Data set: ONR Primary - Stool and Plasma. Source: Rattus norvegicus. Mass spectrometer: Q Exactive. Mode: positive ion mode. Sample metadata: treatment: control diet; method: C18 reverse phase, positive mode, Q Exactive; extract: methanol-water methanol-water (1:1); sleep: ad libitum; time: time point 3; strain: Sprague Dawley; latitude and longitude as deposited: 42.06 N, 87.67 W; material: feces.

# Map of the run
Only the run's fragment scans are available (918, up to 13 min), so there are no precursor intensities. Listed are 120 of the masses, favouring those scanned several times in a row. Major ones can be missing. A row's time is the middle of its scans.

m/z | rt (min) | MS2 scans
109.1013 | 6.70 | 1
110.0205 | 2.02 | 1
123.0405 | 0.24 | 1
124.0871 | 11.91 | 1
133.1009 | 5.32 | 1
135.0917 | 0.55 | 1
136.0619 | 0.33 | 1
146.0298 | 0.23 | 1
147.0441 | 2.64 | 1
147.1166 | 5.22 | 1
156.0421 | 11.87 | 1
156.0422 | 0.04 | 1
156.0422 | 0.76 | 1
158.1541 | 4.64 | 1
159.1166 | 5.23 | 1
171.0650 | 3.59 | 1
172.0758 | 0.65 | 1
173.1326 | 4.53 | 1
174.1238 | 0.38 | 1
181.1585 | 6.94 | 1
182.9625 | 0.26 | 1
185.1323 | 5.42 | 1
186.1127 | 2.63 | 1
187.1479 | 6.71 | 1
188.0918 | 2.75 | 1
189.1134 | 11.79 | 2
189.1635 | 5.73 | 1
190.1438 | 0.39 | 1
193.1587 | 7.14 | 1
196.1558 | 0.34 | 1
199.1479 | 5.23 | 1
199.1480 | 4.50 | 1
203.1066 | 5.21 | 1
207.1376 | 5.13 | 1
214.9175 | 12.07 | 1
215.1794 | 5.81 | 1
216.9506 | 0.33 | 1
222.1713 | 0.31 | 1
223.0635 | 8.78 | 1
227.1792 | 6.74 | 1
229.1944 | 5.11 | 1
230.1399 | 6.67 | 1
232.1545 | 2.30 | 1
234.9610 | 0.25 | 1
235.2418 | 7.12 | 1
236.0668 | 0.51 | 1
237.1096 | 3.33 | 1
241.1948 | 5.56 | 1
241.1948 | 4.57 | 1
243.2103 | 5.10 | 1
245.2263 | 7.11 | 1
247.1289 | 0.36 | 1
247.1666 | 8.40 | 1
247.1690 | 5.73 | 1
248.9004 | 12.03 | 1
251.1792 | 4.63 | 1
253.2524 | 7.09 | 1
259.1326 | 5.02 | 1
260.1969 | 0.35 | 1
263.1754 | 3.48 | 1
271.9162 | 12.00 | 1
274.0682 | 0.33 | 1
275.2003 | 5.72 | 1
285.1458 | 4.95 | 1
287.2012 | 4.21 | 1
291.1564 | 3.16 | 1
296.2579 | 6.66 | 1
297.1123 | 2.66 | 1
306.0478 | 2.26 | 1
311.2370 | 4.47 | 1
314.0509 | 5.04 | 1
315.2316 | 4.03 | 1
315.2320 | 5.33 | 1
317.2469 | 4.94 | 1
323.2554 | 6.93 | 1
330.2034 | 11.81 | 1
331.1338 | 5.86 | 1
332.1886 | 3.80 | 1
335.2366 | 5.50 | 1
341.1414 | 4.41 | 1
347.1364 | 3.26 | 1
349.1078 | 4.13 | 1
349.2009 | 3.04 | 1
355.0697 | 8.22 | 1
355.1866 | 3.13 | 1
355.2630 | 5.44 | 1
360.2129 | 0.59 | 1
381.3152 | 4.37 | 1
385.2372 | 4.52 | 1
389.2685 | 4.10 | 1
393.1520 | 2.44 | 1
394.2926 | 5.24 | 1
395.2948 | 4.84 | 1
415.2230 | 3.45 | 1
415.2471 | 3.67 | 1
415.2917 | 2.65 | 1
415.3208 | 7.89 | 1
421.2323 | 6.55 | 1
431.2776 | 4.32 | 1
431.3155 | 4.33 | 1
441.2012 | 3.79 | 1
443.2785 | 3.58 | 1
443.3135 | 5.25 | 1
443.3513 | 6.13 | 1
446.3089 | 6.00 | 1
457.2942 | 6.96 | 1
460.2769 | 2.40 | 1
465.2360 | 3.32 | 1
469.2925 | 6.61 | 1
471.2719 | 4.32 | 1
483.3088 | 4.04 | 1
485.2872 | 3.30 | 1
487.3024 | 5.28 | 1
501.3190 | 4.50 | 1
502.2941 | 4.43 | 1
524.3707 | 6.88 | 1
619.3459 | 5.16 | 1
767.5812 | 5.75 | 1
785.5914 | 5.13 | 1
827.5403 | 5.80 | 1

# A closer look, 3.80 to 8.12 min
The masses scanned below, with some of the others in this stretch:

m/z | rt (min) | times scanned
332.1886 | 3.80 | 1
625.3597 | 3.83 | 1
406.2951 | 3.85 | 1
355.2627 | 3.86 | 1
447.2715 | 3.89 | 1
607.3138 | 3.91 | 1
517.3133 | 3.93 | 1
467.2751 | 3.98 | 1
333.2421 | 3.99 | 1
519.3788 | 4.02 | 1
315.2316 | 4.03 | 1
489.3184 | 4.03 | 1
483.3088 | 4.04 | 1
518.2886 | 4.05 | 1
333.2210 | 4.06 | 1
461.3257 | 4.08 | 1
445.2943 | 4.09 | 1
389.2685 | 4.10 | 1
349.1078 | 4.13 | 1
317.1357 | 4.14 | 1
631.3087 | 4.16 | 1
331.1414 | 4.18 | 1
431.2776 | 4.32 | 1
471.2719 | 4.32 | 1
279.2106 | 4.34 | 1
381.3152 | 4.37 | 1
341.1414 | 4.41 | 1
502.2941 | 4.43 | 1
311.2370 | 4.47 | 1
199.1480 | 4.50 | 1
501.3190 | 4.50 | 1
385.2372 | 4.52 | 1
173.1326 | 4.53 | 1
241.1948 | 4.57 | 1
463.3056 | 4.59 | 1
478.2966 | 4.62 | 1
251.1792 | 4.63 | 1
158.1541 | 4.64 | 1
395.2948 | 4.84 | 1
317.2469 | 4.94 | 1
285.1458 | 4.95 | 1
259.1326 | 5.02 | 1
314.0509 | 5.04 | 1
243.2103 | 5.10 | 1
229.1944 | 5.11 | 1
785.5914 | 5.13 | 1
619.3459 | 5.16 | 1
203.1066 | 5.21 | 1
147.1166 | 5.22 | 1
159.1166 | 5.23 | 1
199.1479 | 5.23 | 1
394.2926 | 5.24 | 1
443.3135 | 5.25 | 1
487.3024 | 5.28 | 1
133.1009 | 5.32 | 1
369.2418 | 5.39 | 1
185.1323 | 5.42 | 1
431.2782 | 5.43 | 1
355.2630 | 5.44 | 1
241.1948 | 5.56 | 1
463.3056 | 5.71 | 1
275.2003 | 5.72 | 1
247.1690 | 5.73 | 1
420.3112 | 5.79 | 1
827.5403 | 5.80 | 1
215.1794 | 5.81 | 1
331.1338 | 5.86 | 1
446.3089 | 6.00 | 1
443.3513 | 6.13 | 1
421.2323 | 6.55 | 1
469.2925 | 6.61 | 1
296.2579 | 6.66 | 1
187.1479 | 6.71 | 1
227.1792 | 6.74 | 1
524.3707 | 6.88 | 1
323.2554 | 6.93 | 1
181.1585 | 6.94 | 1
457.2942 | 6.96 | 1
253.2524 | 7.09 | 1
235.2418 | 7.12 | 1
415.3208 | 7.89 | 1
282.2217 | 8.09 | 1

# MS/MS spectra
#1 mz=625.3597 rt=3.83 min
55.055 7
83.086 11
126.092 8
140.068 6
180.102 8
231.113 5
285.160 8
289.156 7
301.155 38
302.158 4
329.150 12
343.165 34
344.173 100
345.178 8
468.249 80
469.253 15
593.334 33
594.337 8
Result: Ion C34H49N4O7+, likely [M+H]+ of C34H48N4O7; structure open. Confidence 0.98.
Annotated peaks: 55.055 C4H7+; 83.086 C6H11+; 126.092 C7H12NO+; 180.102 C10H14NO2+; 231.113 C13H15N2O2+; 285.160 C17H21N2O2+; 289.156 C16H21N2O3+; 301.155 C17H21N2O3+; 329.150 C18H21N2O4+; 343.165 C16H25NO7+•; 344.173 C19H24N2O4+•; 468.249 C26H34N3O5+; 593.334 C33H45N4O6+

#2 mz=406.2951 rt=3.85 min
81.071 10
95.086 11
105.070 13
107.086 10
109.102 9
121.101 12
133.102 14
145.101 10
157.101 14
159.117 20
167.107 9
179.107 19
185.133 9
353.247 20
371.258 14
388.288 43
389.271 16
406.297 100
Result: Ion formula C24H40NO4+; adduct and structure open. Confidence 1.00.
Annotated peaks: 81.071 C6H9+; 95.086 C7H11+; 105.070 C8H9+; 107.086 C8H11+; 109.102 C8H13+; 121.101 C9H13+; 133.102 C10H13+; 145.101 C11H13+; 157.101 C12H13+; 159.117 C12H15+; 167.107 C10H15O2+; 179.107 C11H15O2+; 185.133 C14H17+; 353.247 C24H33O2+; 371.258 C24H35O3+; 389.271 C24H37O4+; 406.297 precursor

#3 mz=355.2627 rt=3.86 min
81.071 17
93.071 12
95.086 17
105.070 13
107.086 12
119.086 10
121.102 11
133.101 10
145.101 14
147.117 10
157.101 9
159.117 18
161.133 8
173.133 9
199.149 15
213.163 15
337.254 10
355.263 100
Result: Ion formula C24H35O2+; adduct and structure open. Confidence 1.00. Likely class: Steroids and steroid derivatives.
Annotated peaks: 81.071 C6H9+; 93.071 C7H9+; 95.086 C7H11+; 105.070 C8H9+; 107.086 C8H11+; 119.086 C9H11+; 121.102 C9H13+; 133.101 C10H13+; 145.101 C11H13+; 147.117 C11H15+; 157.101 C12H13+; 159.117 C12H15+; 161.133 C12H17+; 173.133 C13H17+; 199.149 C15H19+; 337.254 C24H33O+; 355.263 precursor

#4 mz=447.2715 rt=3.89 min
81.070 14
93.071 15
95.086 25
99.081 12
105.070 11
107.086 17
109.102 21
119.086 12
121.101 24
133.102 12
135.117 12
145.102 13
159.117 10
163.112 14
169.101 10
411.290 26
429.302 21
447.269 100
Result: Small ions: 169.101 C13H13+, 159.117 C12H15+, 145.102 C11H13+, 135.117 C10H15+, 133.102 C10H13+, 121.101 C9H13+, 119.086 C9H11+, 109.102 C8H13+, 107.086 C8H11+, 105.070 C8H9+, 99.081 C6H11O+, 95.086 C7H11+, 93.071 C7H9+, 81.070 C6H9+.

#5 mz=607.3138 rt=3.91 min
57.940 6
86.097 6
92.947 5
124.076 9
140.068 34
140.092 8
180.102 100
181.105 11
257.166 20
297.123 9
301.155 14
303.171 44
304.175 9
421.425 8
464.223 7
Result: Tentative composition C33H43N4O7+. Confidence 0.72.
Annotated peaks: 86.097 C5H12N+; 124.076 C7H10NO+; 180.102 C10H14NO2+; 257.166 C16H21N2O+; 297.123 C17H17N2O3+; 301.155 C17H21N2O3+; 303.171 C17H23N2O3+; 464.223 C31H30NO3+

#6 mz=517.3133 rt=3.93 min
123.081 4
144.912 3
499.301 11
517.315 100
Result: Tentative composition C28H46NaO7+. A better scan would help confirm this.

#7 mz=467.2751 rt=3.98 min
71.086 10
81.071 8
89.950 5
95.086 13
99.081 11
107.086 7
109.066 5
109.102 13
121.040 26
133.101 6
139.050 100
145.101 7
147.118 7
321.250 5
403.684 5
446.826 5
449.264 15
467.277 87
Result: Tentative composition C24H39N2O7+. A better scan would help confirm this. Confidence 0.73.
Annotated peaks: 71.086 C5H11+; 81.071 C6H9+; 95.086 C7H11+; 99.081 C6H11O+; 107.086 C8H11+; 109.066 C7H9O+; 109.102 C8H13+; 121.040 C6H5N2O+; 133.101 C10H13+; 139.050 C6H7N2O2+; 147.118 C11H15+; 467.277 precursor

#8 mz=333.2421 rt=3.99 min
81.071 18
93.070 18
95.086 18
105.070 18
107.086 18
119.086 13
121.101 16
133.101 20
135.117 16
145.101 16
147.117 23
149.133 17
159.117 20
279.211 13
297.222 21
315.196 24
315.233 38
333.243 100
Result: Ion C21H33O3+, likely [M+H]+ of C21H32O3; structure open. Confidence 0.88.
Annotated peaks: 81.071 C6H9+; 93.070 C7H9+; 95.086 C7H11+; 105.070 C8H9+; 107.086 C8H11+; 119.086 C9H11+; 121.101 C9H13+; 133.101 C10H13+; 135.117 C10H15+; 145.101 C11H13+; 147.117 C11H15+; 149.133 C11H17+; 159.117 C12H15+; 279.211 C21H27+; 297.222 C21H29O+; 315.233 C21H31O2+; 333.243 precursor

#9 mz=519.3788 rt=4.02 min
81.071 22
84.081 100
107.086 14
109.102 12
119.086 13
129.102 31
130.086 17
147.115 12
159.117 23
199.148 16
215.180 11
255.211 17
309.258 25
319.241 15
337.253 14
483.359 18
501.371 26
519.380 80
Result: Ion C30H51N2O5+, likely [M+H]+ of C30H50N2O5; structure open. Confidence 0.86.
Annotated peaks: 81.071 C6H9+; 84.081 C5H10N+; 107.086 C8H11+; 109.102 C8H13+; 119.086 C9H11+; 129.102 C6H13N2O+; 130.086 C6H12NO2+; 159.117 C12H15+; 199.148 C15H19+; 215.180 C16H23+; 255.211 C19H27+; 309.258 C23H33+; 483.359 C30H47N2O3+; 501.371 C30H49N2O4+; 519.380 precursor
Structure candidates for C30H50N2O5 [M+H]+, most likely first: CC(=CCC(=O)NC(CCCCN)C(=O)O)C1CCC2C3C(O)CC4CC(O)CCC4(C)C3CCC12C (in silico) (11%); CC(C=CC(=O)NC(CCCCN)C(=O)O)C1CCC2C3CC(O)C4CC(O)CCC4(C)C3CCC12C (in silico) (3%); not listed (86%)

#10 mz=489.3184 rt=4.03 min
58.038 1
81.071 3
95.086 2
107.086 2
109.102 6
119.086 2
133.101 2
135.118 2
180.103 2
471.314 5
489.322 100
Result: Ion C27H46NaO6+, likely [M+Na]+ of C27H46O6; structure open. Confidence 0.94.
Annotated peaks: 81.071 C6H9+; 95.086 C7H11+; 107.086 C8H11+; 109.102 C8H13+; 119.086 C9H11+; 133.101 C10H13+; 135.118 C10H15+; 489.322 precursor

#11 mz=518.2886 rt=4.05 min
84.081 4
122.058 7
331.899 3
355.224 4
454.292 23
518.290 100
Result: Tentative composition C27H45NNaO5S+. A better scan would help confirm this.

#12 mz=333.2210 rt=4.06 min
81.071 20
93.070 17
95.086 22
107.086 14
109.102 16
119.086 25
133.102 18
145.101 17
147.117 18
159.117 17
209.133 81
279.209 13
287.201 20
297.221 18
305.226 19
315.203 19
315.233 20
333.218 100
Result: Precursor loses CO to 305.226. Tentative formulas, best first: C24H29O+ 0.80. Under C24H29O+: assigned ions: 305.226 C23H29+, 209.133 C16H17+, 159.117 C12H15+, 147.117 C11H15+, 145.101 C11H13+, 133.102 C10H13+, 119.086 C9H11+, 109.102 C8H13+, 107.086 C8H11+, 95.086 C7H11+, 93.070 C7H9+, 81.071 C6H9+.

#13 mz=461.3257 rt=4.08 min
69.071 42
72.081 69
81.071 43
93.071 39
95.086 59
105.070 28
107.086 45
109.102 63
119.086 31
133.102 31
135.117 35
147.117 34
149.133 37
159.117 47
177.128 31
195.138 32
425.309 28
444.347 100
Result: Tentative composition C28H45O5+. Confidence 0.69.
Annotated peaks: 69.071 C5H9+; 81.071 C6H9+; 93.071 C7H9+; 95.086 C7H11+; 105.070 C8H9+; 107.086 C8H11+; 109.102 C8H13+; 119.086 C9H11+; 133.102 C10H13+; 135.117 C10H15+; 147.117 C11H15+; 149.133 C11H17+; 159.117 C12H15+; 177.128 C12H17O+; 195.138 C12H19O2+
Structure candidates for C28H44O5 [M+H]+, most likely first: CC(CCC(=O)OCC=CCO)C1CCC2C3CC(=O)C4CC(O)CCC4(C)C3CCC12C (21%); not listed (79%)

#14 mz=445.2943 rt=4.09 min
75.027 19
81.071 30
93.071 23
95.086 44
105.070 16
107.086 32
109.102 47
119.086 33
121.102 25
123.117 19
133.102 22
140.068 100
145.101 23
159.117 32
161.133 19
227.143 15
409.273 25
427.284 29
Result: Ion formula C27H41O5+; adduct and structure open. Confidence 0.90.
Annotated peaks: 81.071 C6H9+; 93.071 C7H9+; 95.086 C7H11+; 105.070 C8H9+; 107.086 C8H11+; 109.102 C8H13+; 119.086 C9H11+; 121.102 C9H13+; 123.117 C9H15+; 133.102 C10H13+; 145.101 C11H13+; 159.117 C12H15+; 161.133 C12H17+; 227.143 C16H19O+; 409.273 C27H37O3+; 427.284 C27H39O4+
Structure candidates for C27H40O5 [M+H]+, most likely first: CC1COC2(OC3CC4C5CCC6CC(O)CCC6(C)C5CC(=O)C4(C)C3C2C)C(=O)C1 (10%); CC1COC2(OC3CC4C5CC(=O)C6CC(O)CCC6(C)C5CCC4(C)C3C2C)C(=O)C1 (8%); not listed (82%)

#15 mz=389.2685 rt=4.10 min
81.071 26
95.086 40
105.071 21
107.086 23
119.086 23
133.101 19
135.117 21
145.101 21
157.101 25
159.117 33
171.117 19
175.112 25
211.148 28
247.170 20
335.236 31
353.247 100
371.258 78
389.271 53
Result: Ion C24H37O4+, likely [M+H-2H2O]+ of C24H40O6; structure open. Confidence 0.82.
Annotated peaks: 81.071 C6H9+; 95.086 C7H11+; 105.071 C8H9+; 107.086 C8H11+; 119.086 C9H11+; 133.101 C10H13+; 135.117 C10H15+; 145.101 C11H13+; 157.101 C12H13+; 159.117 C12H15+; 171.117 C13H15+; 175.112 C12H15O+; 211.148 C16H19+; 247.170 C16H23O2+; 335.236 C24H31O+; 353.247 C24H33O2+; 371.258 C24H35O3+; 389.271 precursor
Structure candidates, most likely first: 3beta,7alpha,12alpha-Trihydroxychol-5-en-24-oic Acid, CC(CCC(=O)O)C1CCC2C3C(O)C=C4CC(O)CCC4(C)C3CC(O)C12C as [M+H-H2O]+ (11%); CC(CCC(=O)O)C1CCC2C3C(O)C(O)C4CC(O)CCC4(C)C3CC(O)C12C as [M+H-2H2O]+ (5%); CC(CCC(=O)O)C1CCC2C3C(=O)C(O)C4CC(O)CCC4(C)C3CCC12C as [M+H-H2O]+ (4%); not listed (80%)

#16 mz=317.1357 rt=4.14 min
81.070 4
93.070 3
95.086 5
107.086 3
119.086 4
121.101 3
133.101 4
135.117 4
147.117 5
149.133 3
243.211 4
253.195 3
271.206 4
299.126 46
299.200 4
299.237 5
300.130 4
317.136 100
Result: Ion C16H22NaO5+, likely [M+Na]+ of C16H22O5; structure open. Confidence 0.87.
Annotated peaks: 81.070 C6H9+; 93.070 C7H9+; 95.086 C7H11+; 107.086 C8H11+; 119.086 C9H11+; 121.101 C9H13+; 133.101 C10H13+; 135.117 C10H15+; 147.117 C11H15+; 149.133 C11H17+; 299.126 C16H20NaO4+; 317.136 precursor

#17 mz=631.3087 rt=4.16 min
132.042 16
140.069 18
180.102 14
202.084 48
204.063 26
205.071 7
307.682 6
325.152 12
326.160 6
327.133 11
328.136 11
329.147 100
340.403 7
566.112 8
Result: Tentative composition C33H44N4NaO7+. Confidence 0.51.
Annotated peaks: 132.042 C6H7NNaO+; 140.069 C5H11NNaO2+; 180.102 C10H14NO2+; 202.084 C10H13NNaO2+; 204.063 C9H11NNaO3+; 205.071 C8H13O6+; 325.152 C14H21N4O5+; 326.160 C16H24NO6+; 327.133 C16H20N2NaO4+
Structure candidates for C33H44N4O7 [M+Na]+, most likely first: CCC1=C(C)C(Cc2[nH]c(Cc3[nH]c(CC4NC(=O)C(C)=C4CCO)c(C)c3CCC(=O)O)c(CCC(=O)O)c2C)NC1=O (25%); not listed (75%)

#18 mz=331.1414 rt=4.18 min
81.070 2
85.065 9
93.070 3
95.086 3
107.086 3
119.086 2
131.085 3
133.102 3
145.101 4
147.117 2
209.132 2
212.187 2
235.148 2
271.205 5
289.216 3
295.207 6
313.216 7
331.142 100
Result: Small ions: 147.117 C11H15+, 145.101 C11H13+, 133.102 C10H13+, 131.085 C10H11+, 119.086 C9H11+, 107.086 C8H11+, 95.086 C7H11+, 93.070 C7H9+, 85.065 C5H9O+, 81.070 C6H9+.

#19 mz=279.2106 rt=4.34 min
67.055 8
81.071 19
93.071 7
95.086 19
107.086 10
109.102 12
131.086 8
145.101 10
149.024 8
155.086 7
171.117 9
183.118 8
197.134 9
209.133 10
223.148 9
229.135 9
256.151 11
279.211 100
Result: Ion formula C21H27+; adduct and structure open. Confidence 1.00.
Annotated peaks: 67.055 C5H7+; 81.071 C6H9+; 93.071 C7H9+; 95.086 C7H11+; 107.086 C8H11+; 109.102 C8H13+; 131.086 C10H11+; 145.101 C11H13+; 155.086 C12H11+; 171.117 C13H15+; 183.118 C14H15+; 209.133 C16H17+; 223.148 C17H19+; 279.211 precursor
Structure candidates for C21H30O2 [M+H-2H2O]+, most likely first: progesterone, CC(=O)C1CCC2C3CCC4=CC(=O)CCC4(C)C3CCC12C (20%); C=CC1C=C2CC(O)CCC2(C)C2CCC3(C)C(=O)CCC3C12 (9%); not listed (71%)

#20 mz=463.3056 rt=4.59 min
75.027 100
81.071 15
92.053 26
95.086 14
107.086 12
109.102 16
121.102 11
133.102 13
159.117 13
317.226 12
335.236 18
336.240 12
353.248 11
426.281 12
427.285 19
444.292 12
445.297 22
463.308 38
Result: Tentative composition C27H43O6+. Confidence 0.88.
Annotated peaks: 81.071 C6H9+; 95.086 C7H11+; 107.086 C8H11+; 109.102 C8H13+; 121.102 C9H13+; 133.102 C10H13+; 159.117 C12H15+; 317.226 C24H29+; 335.236 C24H31O+; 353.248 C24H33O2+; 427.285 C27H39O4+; 445.297 C27H41O5+; 463.308 precursor

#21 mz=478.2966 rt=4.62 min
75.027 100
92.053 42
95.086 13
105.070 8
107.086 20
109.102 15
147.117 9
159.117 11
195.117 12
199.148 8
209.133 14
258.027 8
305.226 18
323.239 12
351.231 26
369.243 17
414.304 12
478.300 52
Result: Ion C27H44NO4S+, likely [M+H]+ of C27H43NO4S; structure open. Confidence 0.90.
Annotated peaks: 75.027 C3H7S+; 92.053 C3H10NS+; 95.086 C7H11+; 105.070 C8H9+; 107.086 C8H11+; 109.102 C8H13+; 147.117 C11H15+; 159.117 C12H15+; 195.117 C15H15+; 199.148 C15H19+; 209.133 C16H17+; 323.239 C23H31O+; 351.231 C24H31O2+; 369.243 C24H33O3+; 478.300 precursor
Structure candidates for C27H43NO4S [M+H]+, most likely first: CSCCNC(=O)CCC(C)C1CCC2C3C(=O)CC4CC(O)CCC4(C)C3CC(=O)C12C (in silico) (19%); not listed (81%)

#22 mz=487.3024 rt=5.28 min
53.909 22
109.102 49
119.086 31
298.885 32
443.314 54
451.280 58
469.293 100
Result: Ion C27H44NaO6+, likely [M+Na]+ of C27H44O6; structure open. Confidence 0.87. Likely class: Steroids and steroid derivatives.
Annotated peaks: 109.102 C8H13+; 119.086 C9H11+; 443.314 C26H44NaO4+; 469.293 C27H42NaO5+
Structure candidates for C27H44O6 [M+Na]+, most likely first: Ecdysone, CC(C(O)CCC(C)(C)O)C1CCC2(O)C3=CC(=O)C4CC(O)C(O)CC4(C)C3CCC12C (31%); Ponasterone A, CC(C)CCC(O)C(C)(O)C1CCC2(O)C3=CC(=O)C4CC(O)C(O)CC4(C)C3CCC12C (10%); not listed (59%)

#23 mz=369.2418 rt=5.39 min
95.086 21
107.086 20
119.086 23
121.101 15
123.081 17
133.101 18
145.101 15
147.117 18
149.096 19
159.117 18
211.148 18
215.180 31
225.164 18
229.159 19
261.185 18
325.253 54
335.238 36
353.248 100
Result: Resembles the [M+H-2H2O]+ spectrum of 3-Dehydrocholic acid (CC(CCC(=O)O)C1CCC2C3C(O)CC4CC(=O)CCC4(C)C3CC(O)C12C, m/z 371.2581); the precursor differs by -H2. That gives C24H33O3+. The formula is firmer than the structure.
Annotated peaks: 95.086 C7H11+; 107.086 C8H11+; 119.086 C9H11+; 121.101 C9H13+; 123.081 C8H11O+; 133.101 C10H13+; 145.101 C11H13+; 147.117 C11H15+; 149.096 C10H13O+; 159.117 C12H15+; 211.148 C16H19+; 225.164 C17H21+; 229.159 C16H21O+; 261.185 C17H25O2+

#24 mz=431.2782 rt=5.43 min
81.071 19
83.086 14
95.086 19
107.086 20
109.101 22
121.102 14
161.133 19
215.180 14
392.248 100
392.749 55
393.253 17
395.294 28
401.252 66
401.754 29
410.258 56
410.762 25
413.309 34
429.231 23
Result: Small ions: 161.133 C12H17+, 121.102 C9H13+, 109.101 C8H13+, 107.086 C8H11+, 95.086 C7H11+, 83.086 C6H11+, 81.071 C6H9+.

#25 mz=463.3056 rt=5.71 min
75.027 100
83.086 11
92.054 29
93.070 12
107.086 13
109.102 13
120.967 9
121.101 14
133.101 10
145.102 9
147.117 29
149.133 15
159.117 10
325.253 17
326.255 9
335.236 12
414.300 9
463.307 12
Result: Tentative composition C27H43O6+.

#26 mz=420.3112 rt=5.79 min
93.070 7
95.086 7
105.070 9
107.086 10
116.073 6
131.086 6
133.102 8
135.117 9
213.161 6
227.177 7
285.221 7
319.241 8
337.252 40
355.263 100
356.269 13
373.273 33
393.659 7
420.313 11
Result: Ion formula C25H42NO4+; adduct and structure open. Confidence 1.00.
Annotated peaks: 93.070 C7H9+; 95.086 C7H11+; 105.070 C8H9+; 107.086 C8H11+; 131.086 C10H11+; 133.102 C10H13+; 135.117 C10H15+; 355.263 C24H35O2+; 420.313 precursor

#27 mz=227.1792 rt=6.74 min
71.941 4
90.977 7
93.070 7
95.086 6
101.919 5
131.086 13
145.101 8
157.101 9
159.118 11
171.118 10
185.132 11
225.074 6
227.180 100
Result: Ion formula C17H23+; adduct and structure open. Confidence 0.98.
Annotated peaks: 93.070 C7H9+; 95.086 C7H11+; 131.086 C10H11+; 145.101 C11H13+; 157.101 C12H13+; 159.118 C12H15+; 171.118 C13H15+; 185.132 C14H17+; 227.180 precursor
Structure candidates, most likely first: heptadeca-1,7,9,13,15-pentaen-11-yne, C=CCCCCC=CC=CC#CC=CC=CC as [M+H]+ (21%); C=CCCCCCC=CC(O)C#CC#CCCC as [M+H-H2O]+ (7%); not listed (72%)

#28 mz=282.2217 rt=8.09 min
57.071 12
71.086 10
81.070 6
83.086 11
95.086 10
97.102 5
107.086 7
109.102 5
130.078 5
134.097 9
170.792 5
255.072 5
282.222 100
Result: Ion formula C20H28N+; adduct and structure open. Confidence 0.99.
Annotated peaks: 57.071 C4H9+; 71.086 C5H11+; 81.070 C6H9+; 83.086 C6H11+; 95.086 C7H11+; 97.102 C7H13+; 107.086 C8H11+; 109.102 C8H13+; 130.078 C10H10+•; 134.097 C9H12N+; 282.222 precursor

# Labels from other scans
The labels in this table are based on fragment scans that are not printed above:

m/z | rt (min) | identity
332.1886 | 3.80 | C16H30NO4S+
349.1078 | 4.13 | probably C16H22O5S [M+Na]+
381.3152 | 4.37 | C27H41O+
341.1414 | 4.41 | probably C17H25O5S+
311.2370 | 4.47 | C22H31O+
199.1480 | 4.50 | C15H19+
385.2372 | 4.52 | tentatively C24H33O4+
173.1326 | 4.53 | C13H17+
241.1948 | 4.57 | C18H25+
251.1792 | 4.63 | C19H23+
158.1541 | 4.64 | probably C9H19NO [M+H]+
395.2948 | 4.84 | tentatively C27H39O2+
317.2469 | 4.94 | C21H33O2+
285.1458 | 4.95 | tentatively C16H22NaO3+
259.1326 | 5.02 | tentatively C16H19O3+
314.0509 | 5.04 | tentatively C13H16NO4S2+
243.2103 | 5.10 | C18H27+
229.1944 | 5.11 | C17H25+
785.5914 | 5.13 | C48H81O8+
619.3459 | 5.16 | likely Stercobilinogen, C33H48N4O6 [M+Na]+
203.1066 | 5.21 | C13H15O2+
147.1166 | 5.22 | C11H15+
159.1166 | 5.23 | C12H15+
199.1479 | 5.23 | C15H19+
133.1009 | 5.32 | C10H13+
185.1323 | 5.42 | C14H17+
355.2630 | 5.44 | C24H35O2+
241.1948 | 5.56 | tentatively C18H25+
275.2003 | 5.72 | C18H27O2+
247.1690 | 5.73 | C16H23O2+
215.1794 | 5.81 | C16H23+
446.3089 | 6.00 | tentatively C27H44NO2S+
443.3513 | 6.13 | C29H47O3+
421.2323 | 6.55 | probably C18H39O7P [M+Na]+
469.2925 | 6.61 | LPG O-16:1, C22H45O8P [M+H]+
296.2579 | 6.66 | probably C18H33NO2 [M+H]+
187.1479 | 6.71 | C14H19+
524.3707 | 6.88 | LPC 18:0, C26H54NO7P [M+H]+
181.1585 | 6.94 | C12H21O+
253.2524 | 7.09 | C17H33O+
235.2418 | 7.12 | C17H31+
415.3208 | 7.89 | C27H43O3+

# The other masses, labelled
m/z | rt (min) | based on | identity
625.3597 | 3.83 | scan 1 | probably C34H48N4O7 [M+H]+
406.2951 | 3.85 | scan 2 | C24H40NO4+
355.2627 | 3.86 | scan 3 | C24H35O2+
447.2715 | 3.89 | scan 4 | unknown
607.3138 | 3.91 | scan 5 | tentatively C33H43N4O7+
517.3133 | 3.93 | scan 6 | tentatively C28H46NaO7+
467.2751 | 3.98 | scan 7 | tentatively C24H39N2O7+
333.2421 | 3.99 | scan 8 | probably C21H32O3 [M+H]+
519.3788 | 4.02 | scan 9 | probably C30H50N2O5 [M+H]+
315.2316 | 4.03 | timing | probably [M+H-H2O]+ of the molecule that gives 333.2421 (C21H32O3)
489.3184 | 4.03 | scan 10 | probably C27H46O6 [M+Na]+
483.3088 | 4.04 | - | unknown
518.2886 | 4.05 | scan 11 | tentatively C27H45NNaO5S+
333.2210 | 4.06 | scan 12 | unknown
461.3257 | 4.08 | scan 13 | tentatively C28H45O5+
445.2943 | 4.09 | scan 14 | C27H41O5+
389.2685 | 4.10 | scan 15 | probably C24H40O6 [M+H-2H2O]+
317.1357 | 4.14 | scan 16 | probably C16H22O5 [M+Na]+
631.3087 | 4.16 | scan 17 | tentatively C33H44N4NaO7+
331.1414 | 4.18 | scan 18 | unknown
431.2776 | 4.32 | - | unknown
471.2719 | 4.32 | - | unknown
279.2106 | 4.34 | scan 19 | C21H27+
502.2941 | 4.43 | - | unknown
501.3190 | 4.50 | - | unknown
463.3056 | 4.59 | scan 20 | tentatively C27H43O6+
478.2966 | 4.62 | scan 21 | probably C27H43NO4S [M+H]+
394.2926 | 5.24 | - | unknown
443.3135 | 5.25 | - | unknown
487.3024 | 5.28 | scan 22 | probably C27H44O6 [M+Na]+
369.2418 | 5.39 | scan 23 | C24H33O3+
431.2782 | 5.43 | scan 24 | unknown
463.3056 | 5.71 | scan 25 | tentatively C27H43O6+
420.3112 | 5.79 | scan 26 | C25H42NO4+
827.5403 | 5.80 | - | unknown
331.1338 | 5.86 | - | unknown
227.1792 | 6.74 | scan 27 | C17H23+
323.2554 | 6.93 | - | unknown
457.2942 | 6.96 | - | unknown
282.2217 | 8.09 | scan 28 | C20H28N+

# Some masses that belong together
- At 3.99 min, 2 masses probably come from one molecule, C21H32O3: 333.2421 [M+H]+ and 315.2316 [M+H-H2O]+.